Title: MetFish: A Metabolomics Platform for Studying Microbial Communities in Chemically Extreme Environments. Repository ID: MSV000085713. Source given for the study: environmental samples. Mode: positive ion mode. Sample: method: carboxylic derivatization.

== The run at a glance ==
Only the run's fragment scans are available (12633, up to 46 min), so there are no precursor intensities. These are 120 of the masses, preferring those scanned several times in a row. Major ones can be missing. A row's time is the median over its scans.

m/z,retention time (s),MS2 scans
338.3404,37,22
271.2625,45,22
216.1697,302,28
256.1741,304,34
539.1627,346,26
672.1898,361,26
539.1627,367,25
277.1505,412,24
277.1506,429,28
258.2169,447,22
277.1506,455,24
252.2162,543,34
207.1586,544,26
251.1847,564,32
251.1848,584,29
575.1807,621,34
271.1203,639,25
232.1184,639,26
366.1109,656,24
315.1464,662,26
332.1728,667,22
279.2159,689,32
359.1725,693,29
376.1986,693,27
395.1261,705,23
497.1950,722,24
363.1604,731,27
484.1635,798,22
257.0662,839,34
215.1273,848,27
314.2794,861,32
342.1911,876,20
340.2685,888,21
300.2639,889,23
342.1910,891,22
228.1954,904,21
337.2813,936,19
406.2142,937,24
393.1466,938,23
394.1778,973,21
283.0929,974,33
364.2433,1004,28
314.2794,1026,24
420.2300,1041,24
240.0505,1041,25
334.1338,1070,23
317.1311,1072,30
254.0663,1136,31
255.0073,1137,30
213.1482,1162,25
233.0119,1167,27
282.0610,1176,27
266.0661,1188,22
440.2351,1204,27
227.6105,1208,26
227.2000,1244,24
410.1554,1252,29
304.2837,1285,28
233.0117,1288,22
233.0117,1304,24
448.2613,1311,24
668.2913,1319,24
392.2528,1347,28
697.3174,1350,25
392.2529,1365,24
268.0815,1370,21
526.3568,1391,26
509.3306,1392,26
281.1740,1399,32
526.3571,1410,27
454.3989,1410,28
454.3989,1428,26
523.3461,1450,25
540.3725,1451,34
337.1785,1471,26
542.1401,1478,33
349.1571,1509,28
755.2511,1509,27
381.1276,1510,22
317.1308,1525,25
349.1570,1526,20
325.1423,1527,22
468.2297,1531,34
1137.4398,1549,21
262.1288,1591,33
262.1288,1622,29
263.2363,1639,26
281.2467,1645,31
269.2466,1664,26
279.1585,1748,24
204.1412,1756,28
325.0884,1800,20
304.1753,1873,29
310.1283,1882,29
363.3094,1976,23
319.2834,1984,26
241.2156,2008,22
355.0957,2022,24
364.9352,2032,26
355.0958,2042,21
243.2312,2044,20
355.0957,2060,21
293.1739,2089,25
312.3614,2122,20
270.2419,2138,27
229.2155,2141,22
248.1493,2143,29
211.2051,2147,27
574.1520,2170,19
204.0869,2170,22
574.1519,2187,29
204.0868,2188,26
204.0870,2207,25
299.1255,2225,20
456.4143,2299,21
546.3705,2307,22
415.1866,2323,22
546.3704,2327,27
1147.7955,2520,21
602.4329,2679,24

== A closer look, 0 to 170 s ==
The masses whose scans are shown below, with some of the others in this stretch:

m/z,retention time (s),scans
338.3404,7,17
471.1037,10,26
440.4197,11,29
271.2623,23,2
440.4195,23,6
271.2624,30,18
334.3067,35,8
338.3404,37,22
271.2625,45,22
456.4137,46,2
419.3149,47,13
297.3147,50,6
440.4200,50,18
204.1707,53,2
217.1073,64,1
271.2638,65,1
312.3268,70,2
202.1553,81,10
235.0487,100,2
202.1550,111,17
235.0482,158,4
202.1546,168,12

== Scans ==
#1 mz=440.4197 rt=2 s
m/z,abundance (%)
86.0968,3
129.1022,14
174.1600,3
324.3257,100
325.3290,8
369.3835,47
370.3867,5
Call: Formula candidates: C26H54N3O2+ 0.83. Top candidate: [M+H]+ of C26H53N3O2. Under C26H54N3O2+: assigned product ions: 369.3835 C23H49N2O+, 324.3257 C21H42NO+, 129.1022 C6H13N2O+. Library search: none.

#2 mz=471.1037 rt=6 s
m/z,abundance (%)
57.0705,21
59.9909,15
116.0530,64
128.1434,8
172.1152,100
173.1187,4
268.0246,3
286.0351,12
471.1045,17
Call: Reads as aluminium adduct ion (AlC17H25O12Na+). Confidence 0.61.

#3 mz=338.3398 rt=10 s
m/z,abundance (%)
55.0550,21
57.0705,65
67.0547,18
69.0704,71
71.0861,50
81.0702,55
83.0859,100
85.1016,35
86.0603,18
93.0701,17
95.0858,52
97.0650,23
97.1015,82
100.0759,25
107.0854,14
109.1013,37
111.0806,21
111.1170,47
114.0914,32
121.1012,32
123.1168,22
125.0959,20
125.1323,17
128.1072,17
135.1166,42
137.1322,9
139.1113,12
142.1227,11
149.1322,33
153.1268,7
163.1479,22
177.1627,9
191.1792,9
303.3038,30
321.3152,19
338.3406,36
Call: Ion C22H44NO+, likely [M+H]+ of C22H43NO; structure open. Confidence 0.95. Likely class: Fatty Acyls.
Peak assignments: 55.0550 C4H7+; 57.0705 C4H9+; 67.0547 C5H7+; 69.0704 C5H9+; 71.0861 C5H11+; 81.0702 C6H9+; 83.0859 C6H11+; 85.1016 C6H13+; 86.0603 C4H8NO+; 93.0701 C7H9+; 95.0858 C7H11+; 97.0650 C6H9O+; 97.1015 C7H13+; 100.0759 C5H10NO+; 107.0854 C8H11+; 109.1013 C8H13+; 111.0806 C7H11O+; 111.1170 C8H15+; 114.0914 C6H12NO+; 121.1012 C9H13+; 123.1168 C9H15+; 125.0959 C8H13O+; 125.1323 C9H17+; 128.1072 C7H14NO+; 135.1166 C10H15+; 137.1322 C10H17+; 139.1113 C9H15O+; 142.1227 C8H16NO+; 149.1322 C11H17+; 153.1268 C10H17O+; 163.1479 C12H19+; 321.3152 C22H41O+ (NH3 lost); 338.3406 C22H44NO+ precursor

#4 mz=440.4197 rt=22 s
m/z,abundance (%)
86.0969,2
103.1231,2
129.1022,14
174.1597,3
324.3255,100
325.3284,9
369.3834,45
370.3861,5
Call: Formula candidates: C26H54N3O2+ 0.83. Top candidate: [M+H]+ of C26H53N3O2. Under C26H54N3O2+: assigned product ions: 369.3834 C23H49N2O+, 324.3255 C21H42NO+, 129.1022 C6H13N2O+. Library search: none.

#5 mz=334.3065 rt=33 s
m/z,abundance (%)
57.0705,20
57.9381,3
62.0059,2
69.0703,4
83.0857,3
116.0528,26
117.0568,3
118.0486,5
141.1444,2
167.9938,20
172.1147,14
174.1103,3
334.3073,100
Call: Tentative composition C20H41NNaO+. Another ion of the same compound would help confirm this.

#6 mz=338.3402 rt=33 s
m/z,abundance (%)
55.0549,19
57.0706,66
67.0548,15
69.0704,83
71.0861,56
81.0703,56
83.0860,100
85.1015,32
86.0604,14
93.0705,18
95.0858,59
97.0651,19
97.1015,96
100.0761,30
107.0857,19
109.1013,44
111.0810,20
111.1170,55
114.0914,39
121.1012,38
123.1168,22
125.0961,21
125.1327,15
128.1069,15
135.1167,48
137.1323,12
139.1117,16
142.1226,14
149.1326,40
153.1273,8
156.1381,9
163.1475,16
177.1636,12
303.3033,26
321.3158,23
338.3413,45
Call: Ion C22H44NO+, likely [M+H]+ of C22H43NO; structure open. Confidence 0.95. Likely class: Fatty Acyls.
Peak assignments: 55.0549 C4H7+; 57.0706 C4H9+; 67.0548 C5H7+; 69.0704 C5H9+; 71.0861 C5H11+; 81.0703 C6H9+; 83.0860 C6H11+; 85.1015 C6H13+; 86.0604 C4H8NO+; 93.0705 C7H9+; 95.0858 C7H11+; 97.0651 C6H9O+; 97.1015 C7H13+; 100.0761 C5H10NO+; 107.0857 C8H11+; 109.1013 C8H13+; 111.0810 C7H11O+; 111.1170 C8H15+; 114.0914 C6H12NO+; 121.1012 C9H13+; 123.1168 C9H15+; 125.0961 C8H13O+; 125.1327 C9H17+; 128.1069 C7H14NO+; 135.1167 C10H15+; 137.1323 C10H17+; 139.1117 C9H15O+; 142.1226 C8H16NO+; 149.1326 C11H17+; 153.1273 C10H17O+; 156.1381 C9H18NO+; 163.1475 C12H19+; 177.1636 C13H21+; 321.3158 C22H41O+ (NH3 lost); 338.3413 C22H44NO+ precursor

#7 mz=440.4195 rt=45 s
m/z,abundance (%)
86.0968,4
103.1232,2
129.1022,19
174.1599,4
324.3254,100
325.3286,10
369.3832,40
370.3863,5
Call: Formula candidates: C26H54N3O2+ 0.83. Top candidate: [M+H]+ of C26H53N3O2. Under C26H54N3O2+: assigned product ions: 369.3832 C23H49N2O+, 324.3254 C21H42NO+, 129.1022 C6H13N2O+. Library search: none.

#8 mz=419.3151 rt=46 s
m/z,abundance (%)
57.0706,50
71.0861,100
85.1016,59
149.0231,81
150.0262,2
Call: Ion C26H43O4+, likely [M+H]+ of C26H42O4; structure open. Confidence 0.99. Likely class: Benzene and substituted derivatives.
Peak assignments: 57.0706 C4H9+; 71.0861 C5H11+; 85.1016 C6H13+; 149.0231 C8H5O3+

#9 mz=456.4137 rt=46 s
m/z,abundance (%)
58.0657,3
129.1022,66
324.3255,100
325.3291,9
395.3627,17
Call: Low-mass fragments fit 129.1022 C6H13N2O+. Formula candidates: C26H54N3O3+ 0.35. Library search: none.

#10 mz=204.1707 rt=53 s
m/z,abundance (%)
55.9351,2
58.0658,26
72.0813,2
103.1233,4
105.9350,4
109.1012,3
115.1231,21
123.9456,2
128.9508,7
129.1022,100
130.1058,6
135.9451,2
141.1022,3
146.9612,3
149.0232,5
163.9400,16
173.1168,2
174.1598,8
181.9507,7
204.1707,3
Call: Low-mass fragments fit 174.1598 C8H20N3O+, 129.1022 C6H13N2O+, 115.1231 C6H15N2+, 58.0658 C3H8N+. Formula candidates: C9H22N3O2+ 0.16. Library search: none.

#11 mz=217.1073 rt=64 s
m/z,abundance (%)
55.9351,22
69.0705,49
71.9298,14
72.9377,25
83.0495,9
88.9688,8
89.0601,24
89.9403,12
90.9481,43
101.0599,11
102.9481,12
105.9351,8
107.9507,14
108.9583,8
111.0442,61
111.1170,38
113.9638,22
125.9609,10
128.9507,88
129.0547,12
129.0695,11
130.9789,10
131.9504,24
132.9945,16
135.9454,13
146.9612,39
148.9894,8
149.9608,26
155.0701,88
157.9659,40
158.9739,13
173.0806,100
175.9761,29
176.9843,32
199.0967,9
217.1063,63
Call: Tentative composition C10H17O5+. A better scan would help confirm this. Much of the strong signal is not assigned to this ion.

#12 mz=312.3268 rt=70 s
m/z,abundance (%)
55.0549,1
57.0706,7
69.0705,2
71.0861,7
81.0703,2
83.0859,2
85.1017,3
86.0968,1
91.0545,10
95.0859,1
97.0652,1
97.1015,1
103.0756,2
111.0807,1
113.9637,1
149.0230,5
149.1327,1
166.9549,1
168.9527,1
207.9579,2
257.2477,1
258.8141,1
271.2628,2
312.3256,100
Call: Low-mass fragments fit 111.0807 C7H11O+, 103.0756 C5H11O2+, 97.1015 C7H13+, 97.0652 C6H9O+, 95.0859 C7H11+, 91.0545 C7H7+, 86.0968 C5H12N+, 85.1017 C6H13+, 83.0859 C6H11+, 81.0703 C6H9+, 71.0861 C5H11+, 69.0705 C5H9+, 57.0706 C4H9+, 55.0549 C4H7+. Often a marker: 91.0545 (benzyl or tropylium); isomers are possible. No formula scored well. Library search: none.

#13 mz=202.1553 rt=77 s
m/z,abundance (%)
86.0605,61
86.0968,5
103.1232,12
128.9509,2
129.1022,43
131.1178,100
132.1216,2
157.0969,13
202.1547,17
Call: Ion C9H20N3O2+, likely [M+H]+ of C9H19N3O2; structure open. Confidence 0.75.
Candidates for C9H19N3O2 [M+H]+, with the chance of each: 25% N-[3-(dimethylamino)propyl]-N-(ethylcarbamoyl)formamide, CCNC(=O)N(C=O)CCCN(C)C; 75% something else
Peak assignments: 86.0605 C4H8NO+; 86.0968 C5H12N+; 103.1232 C5H15N2+ (C4H5NO2 lost); 129.1022 C6H13N2O+ (C3H7NO lost); 131.1178 C6H15N2O+ (C3H5NO lost); 157.0969 C7H13N2O2+ (C2H7N lost); 202.1547 C9H20N3O2+ precursor

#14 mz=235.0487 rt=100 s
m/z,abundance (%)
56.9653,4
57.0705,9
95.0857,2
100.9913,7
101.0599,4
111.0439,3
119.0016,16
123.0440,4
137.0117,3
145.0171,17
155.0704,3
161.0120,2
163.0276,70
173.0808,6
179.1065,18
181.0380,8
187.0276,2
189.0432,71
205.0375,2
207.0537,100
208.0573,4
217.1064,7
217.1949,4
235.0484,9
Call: Reads as metal adduct ion. Confidence 0.90.

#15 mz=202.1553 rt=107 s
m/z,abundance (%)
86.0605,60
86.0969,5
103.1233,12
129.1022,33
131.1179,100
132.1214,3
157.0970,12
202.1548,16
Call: Ion C9H20N3O2+, likely [M+H]+ of C9H19N3O2; structure open. Confidence 0.75.
Candidates for C9H19N3O2 [M+H]+, with the chance of each: 25% N-[3-(dimethylamino)propyl]-N-(ethylcarbamoyl)formamide, CCNC(=O)N(C=O)CCCN(C)C; 75% something else
Peak assignments: 86.0605 C4H8NO+; 86.0969 C5H12N+; 103.1233 C5H15N2+ (C4H5NO2 lost); 129.1022 C6H13N2O+ (C3H7NO lost); 131.1179 C6H15N2O+ (C3H5NO lost); 157.0970 C7H13N2O2+ (C2H7N lost); 202.1548 C9H20N3O2+ precursor

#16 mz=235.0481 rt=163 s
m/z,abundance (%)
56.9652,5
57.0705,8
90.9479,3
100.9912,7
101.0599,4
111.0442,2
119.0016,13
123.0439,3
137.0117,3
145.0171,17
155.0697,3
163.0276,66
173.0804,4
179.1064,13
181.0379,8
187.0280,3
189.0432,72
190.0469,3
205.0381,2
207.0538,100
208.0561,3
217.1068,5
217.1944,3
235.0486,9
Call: Reads as metal adduct ion. Confidence 0.90.

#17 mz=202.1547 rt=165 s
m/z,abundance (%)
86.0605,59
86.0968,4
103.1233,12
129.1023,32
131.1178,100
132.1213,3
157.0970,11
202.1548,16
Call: Ion C9H20N3O2+, likely [M+H]+ of C9H19N3O2; structure open. Confidence 0.75.
Candidates for C9H19N3O2 [M+H]+, with the chance of each: 25% N-[3-(dimethylamino)propyl]-N-(ethylcarbamoyl)formamide, CCNC(=O)N(C=O)CCCN(C)C; 75% something else
Peak assignments: 86.0605 C4H8NO+; 86.0968 C5H12N+; 103.1233 C5H15N2+ (C4H5NO2 lost); 129.1023 C6H13N2O+ (C3H7NO lost); 131.1178 C6H15N2O+ (C3H5NO lost); 157.0970 C7H13N2O2+ (C2H7N lost); 202.1548 C9H20N3O2+ precursor

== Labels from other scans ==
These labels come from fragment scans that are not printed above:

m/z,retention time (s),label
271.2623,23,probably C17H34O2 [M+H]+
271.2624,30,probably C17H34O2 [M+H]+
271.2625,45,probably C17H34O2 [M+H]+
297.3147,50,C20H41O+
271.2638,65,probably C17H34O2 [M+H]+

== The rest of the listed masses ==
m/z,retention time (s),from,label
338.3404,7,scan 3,probably C22H43NO [M+H]+
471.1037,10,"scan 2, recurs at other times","probably an aluminium adduct ion (perhaps background, or a peak's tail)"
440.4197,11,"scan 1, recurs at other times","unlabelled (perhaps background, or a peak's tail)"
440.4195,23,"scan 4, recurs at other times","unlabelled (perhaps background, or a peak's tail)"
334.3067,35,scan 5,tentatively C20H41NNaO+
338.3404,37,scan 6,probably C22H43NO [M+H]+
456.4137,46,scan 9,unlabelled
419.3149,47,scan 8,probably C26H42O4 [M+H]+
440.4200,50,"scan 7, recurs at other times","unlabelled (perhaps background, or a peak's tail)"
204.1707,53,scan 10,unlabelled
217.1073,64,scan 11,tentatively C10H17O5+ (the spectrum may be mixed)
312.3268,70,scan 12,unlabelled
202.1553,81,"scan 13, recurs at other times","probably C9H19N3O2 [M+H]+ (perhaps background, or a peak's tail)"
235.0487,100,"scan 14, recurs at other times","probably a metal adduct ion (perhaps background, or a peak's tail)"
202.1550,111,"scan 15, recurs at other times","probably C9H19N3O2 [M+H]+ (perhaps background, or a peak's tail)"
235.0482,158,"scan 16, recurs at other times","probably a metal adduct ion (perhaps background, or a peak's tail)"
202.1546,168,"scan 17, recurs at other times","probably C9H19N3O2 [M+H]+ (perhaps background, or a peak's tail)"